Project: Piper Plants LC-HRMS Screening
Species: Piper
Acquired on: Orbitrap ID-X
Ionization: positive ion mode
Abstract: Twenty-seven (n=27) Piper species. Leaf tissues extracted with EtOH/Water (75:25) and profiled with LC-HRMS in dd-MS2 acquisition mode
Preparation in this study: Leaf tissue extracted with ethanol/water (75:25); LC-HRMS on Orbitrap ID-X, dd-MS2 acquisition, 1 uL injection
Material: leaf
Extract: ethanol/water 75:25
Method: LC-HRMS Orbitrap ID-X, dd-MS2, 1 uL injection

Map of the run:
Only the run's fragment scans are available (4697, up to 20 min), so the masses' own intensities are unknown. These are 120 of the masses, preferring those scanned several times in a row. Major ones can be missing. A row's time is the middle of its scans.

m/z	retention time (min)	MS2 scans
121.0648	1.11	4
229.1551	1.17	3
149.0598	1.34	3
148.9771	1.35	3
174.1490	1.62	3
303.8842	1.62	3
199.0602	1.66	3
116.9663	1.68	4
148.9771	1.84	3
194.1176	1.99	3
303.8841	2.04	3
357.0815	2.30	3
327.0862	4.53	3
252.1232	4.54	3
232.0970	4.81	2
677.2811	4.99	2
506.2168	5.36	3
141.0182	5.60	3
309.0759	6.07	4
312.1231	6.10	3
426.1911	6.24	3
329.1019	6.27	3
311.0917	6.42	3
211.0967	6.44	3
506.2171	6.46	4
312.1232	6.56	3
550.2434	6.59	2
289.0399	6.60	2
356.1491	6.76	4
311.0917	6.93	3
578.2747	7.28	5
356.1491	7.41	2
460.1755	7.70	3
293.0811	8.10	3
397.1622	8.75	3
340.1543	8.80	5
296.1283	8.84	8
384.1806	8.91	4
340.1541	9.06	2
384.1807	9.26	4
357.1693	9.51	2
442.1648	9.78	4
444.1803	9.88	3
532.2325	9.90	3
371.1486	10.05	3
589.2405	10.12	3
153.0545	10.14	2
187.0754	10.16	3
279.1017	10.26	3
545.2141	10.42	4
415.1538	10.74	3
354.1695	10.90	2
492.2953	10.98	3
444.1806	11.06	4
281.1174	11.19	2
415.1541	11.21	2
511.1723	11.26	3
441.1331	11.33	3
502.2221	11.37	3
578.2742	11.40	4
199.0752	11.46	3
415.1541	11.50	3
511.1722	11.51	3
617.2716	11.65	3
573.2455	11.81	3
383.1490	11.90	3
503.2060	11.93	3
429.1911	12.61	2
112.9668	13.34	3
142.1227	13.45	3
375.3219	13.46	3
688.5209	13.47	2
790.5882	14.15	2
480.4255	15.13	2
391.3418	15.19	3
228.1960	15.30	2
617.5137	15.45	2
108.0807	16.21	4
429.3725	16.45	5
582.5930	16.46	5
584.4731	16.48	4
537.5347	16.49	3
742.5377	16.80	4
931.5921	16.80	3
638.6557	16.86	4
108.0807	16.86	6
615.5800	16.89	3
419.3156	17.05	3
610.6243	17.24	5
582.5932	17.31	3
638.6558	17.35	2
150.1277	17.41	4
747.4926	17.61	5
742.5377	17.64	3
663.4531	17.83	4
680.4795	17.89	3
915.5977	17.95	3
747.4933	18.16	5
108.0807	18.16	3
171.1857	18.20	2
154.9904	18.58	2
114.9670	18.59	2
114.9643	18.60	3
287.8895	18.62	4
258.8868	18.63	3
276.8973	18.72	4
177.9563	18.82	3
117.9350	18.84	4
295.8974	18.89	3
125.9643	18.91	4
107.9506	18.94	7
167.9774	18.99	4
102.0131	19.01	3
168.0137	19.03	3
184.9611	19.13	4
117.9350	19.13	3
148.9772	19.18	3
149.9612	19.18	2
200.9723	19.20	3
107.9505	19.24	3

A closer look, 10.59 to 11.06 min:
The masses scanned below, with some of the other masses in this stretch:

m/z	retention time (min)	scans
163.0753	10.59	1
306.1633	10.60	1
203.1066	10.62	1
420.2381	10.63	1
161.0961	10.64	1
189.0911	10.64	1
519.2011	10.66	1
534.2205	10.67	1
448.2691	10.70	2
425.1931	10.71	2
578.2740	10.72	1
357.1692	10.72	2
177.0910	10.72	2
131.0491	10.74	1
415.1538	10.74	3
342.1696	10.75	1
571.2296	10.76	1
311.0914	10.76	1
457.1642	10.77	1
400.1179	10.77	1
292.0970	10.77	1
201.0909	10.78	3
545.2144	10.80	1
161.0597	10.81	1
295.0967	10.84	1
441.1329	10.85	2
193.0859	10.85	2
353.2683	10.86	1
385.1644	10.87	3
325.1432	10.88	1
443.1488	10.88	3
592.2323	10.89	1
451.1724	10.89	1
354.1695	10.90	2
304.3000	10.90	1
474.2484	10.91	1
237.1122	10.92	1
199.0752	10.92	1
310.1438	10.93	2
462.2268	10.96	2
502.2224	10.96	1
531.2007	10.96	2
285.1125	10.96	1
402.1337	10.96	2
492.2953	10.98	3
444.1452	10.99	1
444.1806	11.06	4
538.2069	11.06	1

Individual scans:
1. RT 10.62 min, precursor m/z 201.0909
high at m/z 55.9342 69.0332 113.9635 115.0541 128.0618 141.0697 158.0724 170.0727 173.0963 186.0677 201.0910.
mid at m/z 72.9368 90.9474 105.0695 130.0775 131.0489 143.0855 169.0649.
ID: Tentative composition C13H13O2+.
Fragment ions: 69.0332 = C4H5O+ | 105.0695 = C8H9+ (loss of C5H4O2) | 115.0541 = C9H7+ (loss of C4H6O2) | 128.0618 = C10H8+• | 130.0775 = C10H10+• | 131.0489 = C9H7O+ (loss of C4H6O) | 141.0697 = C11H9+ (loss of C2H4O2) | 143.0855 = C11H11+ (loss of C2H2O2) | 158.0724 = C11H10O+• | 169.0649 = C12H9O+ (loss of CH4O) | 170.0727 = C12H10O+• | 173.0963 = C12H13O+ (loss of CO) | 186.0677 = C12H10O2+• | 201.0910 = C13H13O2+ precursor

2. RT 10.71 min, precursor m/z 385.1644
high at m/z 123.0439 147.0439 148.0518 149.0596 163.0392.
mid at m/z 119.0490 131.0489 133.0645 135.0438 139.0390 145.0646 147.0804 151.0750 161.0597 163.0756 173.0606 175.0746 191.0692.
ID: Composition C22H25O6+; not identified further.
Fragment ions: 119.0490 = C8H7O+ | 123.0439 = C7H7O2+ | 131.0489 = C9H7O+ | 133.0645 = C9H9O+ | 135.0438 = C8H7O2+ | 139.0390 = C7H7O3+ | 145.0646 = C10H9O+ | 147.0439 = C9H7O2+ | 147.0804 = C10H11O+ | 148.0518 = C9H8O2+• | 149.0596 = C9H9O2+ | 151.0750 = C9H11O2+ | 161.0597 = C10H9O2+ | 163.0392 = C9H7O3+ | 163.0756 = C10H11O2+ | 175.0746 = C11H11O2+ | 191.0692 = C11H11O3+

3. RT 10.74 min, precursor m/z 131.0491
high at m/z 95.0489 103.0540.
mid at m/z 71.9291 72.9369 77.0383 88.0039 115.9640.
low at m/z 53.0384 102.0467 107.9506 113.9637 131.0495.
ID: Composition C9H7O+; not identified further.
Fragment ions: 77.0383 = C6H5+ (loss of C3H2O) | 103.0540 = C8H7+ (loss of CO) | 131.0495 = C9H7O+ precursor

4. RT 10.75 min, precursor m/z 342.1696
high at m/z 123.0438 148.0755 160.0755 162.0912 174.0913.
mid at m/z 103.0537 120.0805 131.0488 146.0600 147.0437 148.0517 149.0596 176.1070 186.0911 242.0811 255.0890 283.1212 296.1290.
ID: Composition C20H24NO4+; not identified further.
Fragment ions: 103.0537 = C8H7+ | 120.0805 = C8H10N+ | 123.0438 = C7H7O2+ | 131.0488 = C9H7O+ | 146.0600 = C9H8NO+ | 147.0437 = C9H7O2+ | 148.0755 = C9H10NO+ | 149.0596 = C9H9O2+ | 160.0755 = C10H10NO+ | 162.0912 = C10H12NO+ | 174.0913 = C11H12NO+ | 176.1070 = C11H14NO+ | 186.0911 = C12H12NO+ | 242.0811 = C14H12NO3+ | 255.0890 = C15H13NO3+•

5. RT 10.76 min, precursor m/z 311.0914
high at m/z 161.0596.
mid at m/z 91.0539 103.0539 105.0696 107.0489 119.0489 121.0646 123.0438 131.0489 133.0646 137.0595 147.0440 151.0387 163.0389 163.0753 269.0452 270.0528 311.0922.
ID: Composition C18H15O5+; not identified further.
Fragment ions: 91.0539 = C7H7+ | 103.0539 = C8H7+ | 105.0696 = C8H9+ | 107.0489 = C7H7O+ | 119.0489 = C8H7O+ | 121.0646 = C8H9O+ | 123.0438 = C7H7O2+ | 131.0489 = C9H7O+ | 133.0646 = C9H9O+ | 137.0595 = C8H9O2+ | 147.0440 = C9H7O2+ | 151.0387 = C8H7O3+ | 161.0596 = C10H9O2+ | 163.0389 = C9H7O3+ | 163.0753 = C10H11O2+ | 311.0922 = C18H15O5+ precursor

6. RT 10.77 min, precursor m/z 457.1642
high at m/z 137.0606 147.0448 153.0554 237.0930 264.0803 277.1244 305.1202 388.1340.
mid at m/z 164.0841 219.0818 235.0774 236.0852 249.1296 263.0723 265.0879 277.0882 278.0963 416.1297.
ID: No formula scored well. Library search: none.

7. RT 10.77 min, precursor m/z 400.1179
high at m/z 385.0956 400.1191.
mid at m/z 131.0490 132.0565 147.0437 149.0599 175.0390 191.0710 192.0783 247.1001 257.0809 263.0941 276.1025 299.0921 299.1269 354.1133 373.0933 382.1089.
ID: Tentative composition C24H18NO5+.

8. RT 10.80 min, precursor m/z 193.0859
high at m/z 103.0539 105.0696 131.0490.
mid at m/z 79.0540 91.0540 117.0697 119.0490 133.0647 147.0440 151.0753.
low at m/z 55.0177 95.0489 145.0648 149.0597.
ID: Composition C11H13O3+; not identified further.
Fragment ions: 79.0540 = C6H7+ | 91.0540 = C7H7+ | 103.0539 = C8H7+ (loss of C3H6O3) | 105.0696 = C8H9+ (loss of C3H4O3) | 117.0697 = C9H9+ (loss of C2H4O3) | 119.0490 = C8H7O+ (loss of C3H6O2) | 131.0490 = C9H7O+ (loss of C2H6O2) | 133.0647 = C9H9O+ (loss of C2H4O2) | 145.0648 = C10H9O+ (loss of CH4O2) | 147.0440 = C9H7O2+ (loss of C2H6O) | 151.0753 = C9H11O2+ (loss of C2H2O)

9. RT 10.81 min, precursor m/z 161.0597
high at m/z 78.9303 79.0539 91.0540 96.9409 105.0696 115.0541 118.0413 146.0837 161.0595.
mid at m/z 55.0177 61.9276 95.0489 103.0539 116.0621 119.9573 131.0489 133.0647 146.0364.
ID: Composition C10H9O2+; not identified further.
Fragment ions: 55.0177 = C3H3O+ | 79.0539 = C6H7+ (loss of C4H2O2) | 91.0540 = C7H7+ (loss of C3H2O2) | 95.0489 = C6H7O+ (loss of C4H2O) | 103.0539 = C8H7+ (loss of C2H2O2) | 105.0696 = C8H9+ (loss of C2O2) | 115.0541 = C9H7+ (loss of CH2O2) | 118.0413 = C8H6O+• | 131.0489 = C9H7O+ (loss of CH2O) | 133.0647 = C9H9O+ (loss of CO) | 146.0364 = C9H6O2+• | 161.0595 = C10H9O2+ precursor

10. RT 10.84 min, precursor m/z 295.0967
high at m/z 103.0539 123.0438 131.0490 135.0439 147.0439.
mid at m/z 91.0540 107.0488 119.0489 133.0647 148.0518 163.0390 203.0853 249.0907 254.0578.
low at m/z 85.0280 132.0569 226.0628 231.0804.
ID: Composition C18H15O4+; not identified further.
Fragment ions: 91.0540 = C7H7+ | 103.0539 = C8H7+ | 107.0488 = C7H7O+ | 119.0489 = C8H7O+ | 123.0438 = C7H7O2+ | 131.0490 = C9H7O+ | 133.0647 = C9H9O+ | 135.0439 = C8H7O2+ | 147.0439 = C9H7O2+ | 163.0390 = C9H7O3+ | 203.0853 = C16H11+ (loss of C2H4O4) | 249.0907 = C17H13O2+ (loss of CH2O2)

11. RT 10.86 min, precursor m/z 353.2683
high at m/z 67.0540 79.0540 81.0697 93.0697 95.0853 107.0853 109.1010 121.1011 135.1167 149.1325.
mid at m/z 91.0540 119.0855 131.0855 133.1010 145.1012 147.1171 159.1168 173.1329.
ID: Lipid MG 18:3 (C21H36O4, [M+H]+); chains and positions are not fixed.
Fragment ions: 67.0540 = C5H7+ | 79.0540 = C6H7+ | 81.0697 = C6H9+ | 91.0540 = C7H7+ | 93.0697 = C7H9+ | 95.0853 = C7H11+ | 107.0853 = C8H11+ | 109.1010 = C8H13+ | 119.0855 = C9H11+ | 121.1011 = C9H13+ | 131.0855 = C10H11+ | 133.1010 = C10H13+ | 135.1167 = C10H15+ | 145.1012 = C11H13+ | 147.1171 = C11H15+ | 149.1325 = C11H17+ | 159.1168 = C12H15+ | 173.1329 = C13H17+

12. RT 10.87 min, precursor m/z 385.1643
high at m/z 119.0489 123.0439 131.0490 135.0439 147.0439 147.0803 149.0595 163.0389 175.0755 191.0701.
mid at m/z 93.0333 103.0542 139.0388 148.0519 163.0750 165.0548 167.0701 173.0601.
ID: Composition C22H25O6+; not identified further.
Fragment ions: 93.0333 = C6H5O+ | 103.0542 = C8H7+ | 119.0489 = C8H7O+ | 123.0439 = C7H7O2+ | 131.0490 = C9H7O+ | 135.0439 = C8H7O2+ | 139.0388 = C7H7O3+ | 147.0439 = C9H7O2+ | 147.0803 = C10H11O+ | 148.0519 = C9H8O2+• | 149.0595 = C9H9O2+ | 163.0389 = C9H7O3+ | 163.0750 = C10H11O2+ | 165.0548 = C9H9O3+ | 167.0701 = C9H11O3+ | 173.0601 = C11H9O2+ | 175.0755 = C11H11O2+ | 191.0701 = C11H11O3+

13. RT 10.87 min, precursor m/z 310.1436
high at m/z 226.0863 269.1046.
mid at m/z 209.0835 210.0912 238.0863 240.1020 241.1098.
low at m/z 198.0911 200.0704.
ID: Composition C19H20NO3+; not identified further.
Fragment ions: 200.0704 = C12H10NO2+ | 210.0912 = C14H12NO+ | 226.0863 = C14H12NO2+ (loss of C5H8O) | 238.0863 = C15H12NO2+ (loss of C4H8O) | 240.1020 = C15H14NO2+ (loss of C4H6O) | 241.1098 = C15H15NO2+• | 269.1046 = C16H15NO3+•

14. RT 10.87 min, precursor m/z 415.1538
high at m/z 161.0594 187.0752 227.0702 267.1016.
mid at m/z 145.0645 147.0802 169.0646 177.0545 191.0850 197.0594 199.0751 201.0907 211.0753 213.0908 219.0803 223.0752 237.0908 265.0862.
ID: Tentative composition C26H23O5+.
Fragment ions: 145.0645 = C10H9O+ | 147.0802 = C10H11O+ | 161.0594 = C10H9O2+ | 169.0646 = C12H9O+ | 177.0545 = C10H9O3+ | 187.0752 = C12H11O2+ | 191.0850 = C15H11+ | 197.0594 = C13H9O2+ | 199.0751 = C13H11O2+ | 201.0907 = C13H13O2+ | 211.0753 = C14H11O2+ | 213.0908 = C14H13O2+ | 219.0803 = C16H11O+ | 223.0752 = C15H11O2+ | 227.0702 = C14H11O3+ | 237.0908 = C16H13O2+ | 265.0862 = C17H13O3+ | 267.1016 = C17H15O3+

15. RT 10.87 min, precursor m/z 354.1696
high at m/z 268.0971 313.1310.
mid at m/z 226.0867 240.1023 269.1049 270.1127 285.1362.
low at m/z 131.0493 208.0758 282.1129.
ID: Tentative composition C21H24NO4+.
Fragment ions: 226.0867 = C14H12NO2+ | 240.1023 = C15H14NO2+ | 268.0971 = C16H14NO3+ (loss of C5H10O) | 269.1049 = C16H15NO3+• | 270.1127 = C16H16NO3+ (loss of C5H8O) | 313.1310 = C18H19NO4+•

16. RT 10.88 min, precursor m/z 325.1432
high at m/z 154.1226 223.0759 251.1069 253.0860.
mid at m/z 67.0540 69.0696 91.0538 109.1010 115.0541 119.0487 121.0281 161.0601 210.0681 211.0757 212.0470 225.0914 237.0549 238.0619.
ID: Tentative composition C20H21O4+.
Fragment ions: 67.0540 = C5H7+ | 69.0696 = C5H9+ | 91.0538 = C7H7+ | 109.1010 = C8H13+ | 115.0541 = C9H7+ | 119.0487 = C8H7O+ | 121.0281 = C7H5O2+ | 161.0601 = C10H9O2+ | 210.0681 = C14H10O2+• | 211.0757 = C14H11O2+ | 212.0470 = C13H8O3+• | 225.0914 = C15H13O2+ | 237.0549 = C15H9O3+ (loss of C5H12O) | 251.1069 = C17H15O2+ (loss of C3H6O2) | 253.0860 = C16H13O3+ (loss of C4H8O)

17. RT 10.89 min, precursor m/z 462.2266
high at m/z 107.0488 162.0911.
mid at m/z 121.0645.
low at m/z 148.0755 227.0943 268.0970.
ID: Tentative composition C28H32NO5+. This scan alone may not settle the call.
Fragment ions: 107.0488 = C7H7O+ | 121.0645 = C8H9O+ | 162.0911 = C10H12NO+ | 268.0970 = C16H14NO3+

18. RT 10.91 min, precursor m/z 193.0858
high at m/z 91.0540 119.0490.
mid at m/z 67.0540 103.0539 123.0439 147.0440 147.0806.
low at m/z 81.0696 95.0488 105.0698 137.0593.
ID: Composition C11H13O3+; not identified further.
Fragment ions: 67.0540 = C5H7+ | 91.0540 = C7H7+ | 95.0488 = C6H7O+ (loss of C5H6O2) | 103.0539 = C8H7+ (loss of C3H6O3) | 119.0490 = C8H7O+ (loss of C3H6O2) | 123.0439 = C7H7O2+ (loss of C4H6O) | 147.0440 = C9H7O2+ (loss of C2H6O) | 147.0806 = C10H11O+ (loss of CH2O2)

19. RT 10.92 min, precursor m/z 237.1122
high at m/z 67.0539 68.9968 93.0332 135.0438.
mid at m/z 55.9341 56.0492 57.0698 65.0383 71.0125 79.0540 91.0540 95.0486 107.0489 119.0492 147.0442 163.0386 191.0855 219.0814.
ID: C13H17O4+; most likely C13H16O4 as [M+H]+. No structure assigned.
Fragment ions: 57.0698 = C4H9+ | 65.0383 = C5H5+ | 67.0539 = C5H7+ | 68.9968 = C3HO2+ | 71.0125 = C3H3O2+ | 79.0540 = C6H7+ | 91.0540 = C7H7+ | 93.0332 = C6H5O+ | 95.0486 = C6H7O+ | 107.0489 = C7H7O+ | 119.0492 = C8H7O+ | 135.0438 = C8H7O2+ | 147.0442 = C9H7O2+ (loss of C4H10O2) | 163.0386 = C9H7O3+ (loss of C4H10O)

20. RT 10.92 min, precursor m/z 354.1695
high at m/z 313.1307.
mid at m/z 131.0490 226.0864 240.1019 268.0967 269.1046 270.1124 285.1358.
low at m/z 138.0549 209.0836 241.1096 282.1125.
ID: Tentative composition C21H24NO4+.
Fragment ions: 131.0490 = C9H7O+ | 138.0549 = C7H8NO2+ | 226.0864 = C14H12NO2+ | 240.1019 = C15H14NO2+ | 268.0967 = C16H14NO3+ (loss of C5H10O) | 269.1046 = C16H15NO3+• | 270.1124 = C16H16NO3+ (loss of C5H8O) | 282.1125 = C17H16NO3+ (loss of C4H8O) | 313.1307 = C18H19NO4+•

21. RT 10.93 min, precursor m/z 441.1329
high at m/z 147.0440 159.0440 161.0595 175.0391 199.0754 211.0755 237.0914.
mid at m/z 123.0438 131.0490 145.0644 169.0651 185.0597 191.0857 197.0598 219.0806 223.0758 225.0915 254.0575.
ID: Probably not a sample metabolite as such: calcium adduct ion, CaC15H31NO9S+.

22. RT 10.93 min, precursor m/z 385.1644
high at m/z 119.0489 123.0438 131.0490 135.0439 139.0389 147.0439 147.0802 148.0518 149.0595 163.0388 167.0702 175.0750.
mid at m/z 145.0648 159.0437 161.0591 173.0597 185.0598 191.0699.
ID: Composition C22H25O6+; not identified further.
Fragment ions: 119.0489 = C8H7O+ | 123.0438 = C7H7O2+ | 131.0490 = C9H7O+ | 135.0439 = C8H7O2+ | 139.0389 = C7H7O3+ | 145.0648 = C10H9O+ | 147.0439 = C9H7O2+ | 147.0802 = C10H11O+ | 148.0518 = C9H8O2+• | 149.0595 = C9H9O2+ | 159.0437 = C10H7O2+ | 161.0591 = C10H9O2+ | 163.0388 = C9H7O3+ | 167.0702 = C9H11O3+ | 173.0597 = C11H9O2+ | 175.0750 = C11H11O2+ | 185.0598 = C12H9O2+ | 191.0699 = C11H11O3+

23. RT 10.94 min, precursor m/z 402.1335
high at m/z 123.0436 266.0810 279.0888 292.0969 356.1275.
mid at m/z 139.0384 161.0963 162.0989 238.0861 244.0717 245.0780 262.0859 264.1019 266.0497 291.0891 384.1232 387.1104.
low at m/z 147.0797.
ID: Composition C24H20NO5+; not identified further.
Fragment ions: 123.0436 = C7H7O2+ | 139.0384 = C7H7O3+ | 147.0797 = C10H11O+ | 161.0963 = C11H13O+ | 238.0861 = C15H12NO2+ | 262.0859 = C17H12NO2+ | 264.1019 = C17H14NO2+ | 266.0810 = C16H12NO3+ | 279.0888 = C17H13NO3+• | 291.0891 = C18H13NO3+• | 292.0969 = C18H14NO3+ | 356.1275 = C23H18NO3+ (loss of CH2O2) | 384.1232 = C24H18NO4+ (loss of H2O) | 387.1104 = C23H17NO5+•

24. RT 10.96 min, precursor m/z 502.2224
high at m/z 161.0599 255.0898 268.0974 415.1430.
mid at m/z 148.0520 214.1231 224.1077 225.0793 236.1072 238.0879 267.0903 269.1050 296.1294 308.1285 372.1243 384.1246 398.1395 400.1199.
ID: No formula scored well. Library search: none.

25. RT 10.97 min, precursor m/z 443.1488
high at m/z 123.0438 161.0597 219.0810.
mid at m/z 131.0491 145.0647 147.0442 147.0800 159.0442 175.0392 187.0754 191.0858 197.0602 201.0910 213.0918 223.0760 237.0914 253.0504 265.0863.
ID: C27H23O6+; most likely C27H22O6 as [M+H]+. No structure assigned. Likely class: 2-arylbenzofuran flavonoids.
Fragment ions: 123.0438 = C7H7O2+ | 131.0491 = C9H7O+ | 145.0647 = C10H9O+ | 147.0442 = C9H7O2+ | 147.0800 = C10H11O+ | 159.0442 = C10H7O2+ | 161.0597 = C10H9O2+ | 175.0392 = C10H7O3+ | 187.0754 = C12H11O2+ | 191.0858 = C15H11+ | 197.0602 = C13H9O2+ | 201.0910 = C13H13O2+ | 219.0810 = C16H11O+ | 237.0914 = C16H13O2+ | 265.0863 = C17H13O3+
Structure candidates for C27H22O6 [M+H]+, most likely first: Mulberrofuran H, CC12C=C(c3c(O)cc(-c4cc5ccc(O)cc5o4)cc3O)CC(C1)c1ccc(O)cc1O2 0.60 | not listed 0.40

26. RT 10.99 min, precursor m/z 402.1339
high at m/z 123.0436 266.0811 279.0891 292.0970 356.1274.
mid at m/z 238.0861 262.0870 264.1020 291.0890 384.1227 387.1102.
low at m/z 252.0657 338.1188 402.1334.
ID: Composition C24H20NO5+; not identified further.
Fragment ions: 123.0436 = C7H7O2+ | 238.0861 = C15H12NO2+ | 264.1020 = C17H14NO2+ | 266.0811 = C16H12NO3+ | 279.0891 = C17H13NO3+• | 291.0890 = C18H13NO3+• | 292.0970 = C18H14NO3+ | 356.1274 = C23H18NO3+ (loss of CH2O2) | 384.1227 = C24H18NO4+ (loss of H2O) | 387.1102 = C23H17NO5+• | 402.1334 = C24H20NO5+ precursor

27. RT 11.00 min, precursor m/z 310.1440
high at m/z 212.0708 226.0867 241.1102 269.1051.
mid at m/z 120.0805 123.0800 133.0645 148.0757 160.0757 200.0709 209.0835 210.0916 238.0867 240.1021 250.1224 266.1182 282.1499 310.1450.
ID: C19H20NO3+; most likely C19H19NO3 as [M+H]+. No structure assigned.
Fragment ions: 120.0805 = C8H10N+ | 123.0800 = C8H11O+ | 133.0645 = C9H9O+ | 148.0757 = C9H10NO+ | 160.0757 = C10H10NO+ | 200.0709 = C12H10NO2+ | 209.0835 = C14H11NO+• | 210.0916 = C14H12NO+ | 212.0708 = C13H10NO2+ (loss of C6H10O) | 226.0867 = C14H12NO2+ (loss of C5H8O) | 238.0867 = C15H12NO2+ (loss of C4H8O) | 240.1021 = C15H14NO2+ (loss of C4H6O) | 241.1102 = C15H15NO2+• | 250.1224 = C17H16NO+ (loss of C2H4O2) | 310.1450 = C19H20NO3+ precursor

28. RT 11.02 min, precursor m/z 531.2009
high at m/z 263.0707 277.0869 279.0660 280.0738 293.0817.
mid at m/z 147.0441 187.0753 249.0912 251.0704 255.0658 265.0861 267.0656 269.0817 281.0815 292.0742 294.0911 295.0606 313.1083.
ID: Candidate ion formulas, none certain: C26H36NaO8S+, score 0.10. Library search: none.

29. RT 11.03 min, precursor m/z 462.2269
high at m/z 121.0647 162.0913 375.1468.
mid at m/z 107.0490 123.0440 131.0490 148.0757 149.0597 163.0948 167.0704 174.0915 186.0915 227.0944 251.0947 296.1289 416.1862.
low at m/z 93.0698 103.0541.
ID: C28H32NO5+; most likely C28H31NO5 as [M+H]+. No structure assigned.
Fragment ions: 93.0698 = C7H9+ | 103.0541 = C8H7+ | 107.0490 = C7H7O+ | 121.0647 = C8H9O+ | 123.0440 = C7H7O2+ | 131.0490 = C9H7O+ | 148.0757 = C9H10NO+ | 149.0597 = C9H9O2+ | 162.0913 = C10H12NO+ | 167.0704 = C9H11O3+ | 174.0915 = C11H12NO+ | 186.0915 = C12H12NO+ | 227.0944 = C14H13NO2+• | 375.1468 = C23H21NO4+•

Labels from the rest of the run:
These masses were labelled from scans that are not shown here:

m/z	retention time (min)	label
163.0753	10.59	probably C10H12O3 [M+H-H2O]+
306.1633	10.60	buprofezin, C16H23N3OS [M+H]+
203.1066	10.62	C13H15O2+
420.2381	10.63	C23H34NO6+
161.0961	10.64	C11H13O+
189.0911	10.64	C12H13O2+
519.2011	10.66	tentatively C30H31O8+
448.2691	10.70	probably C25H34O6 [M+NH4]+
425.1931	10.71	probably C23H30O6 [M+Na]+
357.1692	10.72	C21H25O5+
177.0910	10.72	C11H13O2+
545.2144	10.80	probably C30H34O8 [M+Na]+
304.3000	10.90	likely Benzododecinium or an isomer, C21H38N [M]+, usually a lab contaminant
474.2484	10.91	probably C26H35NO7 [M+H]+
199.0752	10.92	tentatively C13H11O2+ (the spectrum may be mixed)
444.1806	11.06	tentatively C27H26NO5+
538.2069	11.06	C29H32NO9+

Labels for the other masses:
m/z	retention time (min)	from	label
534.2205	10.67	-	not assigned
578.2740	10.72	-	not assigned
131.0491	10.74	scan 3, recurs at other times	C9H7O+ (perhaps background, or a peak's tail)
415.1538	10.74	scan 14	tentatively C26H23O5+
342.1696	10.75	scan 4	C20H24NO4+
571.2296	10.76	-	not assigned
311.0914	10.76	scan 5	C18H15O5+
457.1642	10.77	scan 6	not assigned
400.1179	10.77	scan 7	tentatively C24H18NO5+
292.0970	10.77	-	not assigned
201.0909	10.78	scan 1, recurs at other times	tentatively C13H13O2+ (perhaps background, or a peak's tail)
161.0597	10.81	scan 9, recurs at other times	C10H9O2+ (perhaps background, or a peak's tail)
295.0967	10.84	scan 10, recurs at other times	C18H15O4+ (perhaps background, or a peak's tail)
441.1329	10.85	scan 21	probably a calcium adduct ion
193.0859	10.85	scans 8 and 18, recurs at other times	C11H13O3+ (perhaps background, or a peak's tail)
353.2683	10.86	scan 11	MG 18:3, C21H36O4 [M+H]+
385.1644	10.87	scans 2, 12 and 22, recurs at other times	C22H25O6+ (perhaps background, or a peak's tail)
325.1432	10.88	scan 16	tentatively C20H21O4+
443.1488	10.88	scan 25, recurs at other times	probably C27H22O6 [M+H]+ (perhaps background, or a peak's tail)
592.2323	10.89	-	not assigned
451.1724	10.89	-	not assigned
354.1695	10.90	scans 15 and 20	tentatively C21H24NO4+
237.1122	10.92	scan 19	probably C13H16O4 [M+H]+
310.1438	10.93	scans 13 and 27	probably C19H19NO3 [M+H]+
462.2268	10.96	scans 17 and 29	probably C28H31NO5 [M+H]+
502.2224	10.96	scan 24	not assigned
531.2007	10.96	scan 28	not assigned
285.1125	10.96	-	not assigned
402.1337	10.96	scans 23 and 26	C24H20NO5+
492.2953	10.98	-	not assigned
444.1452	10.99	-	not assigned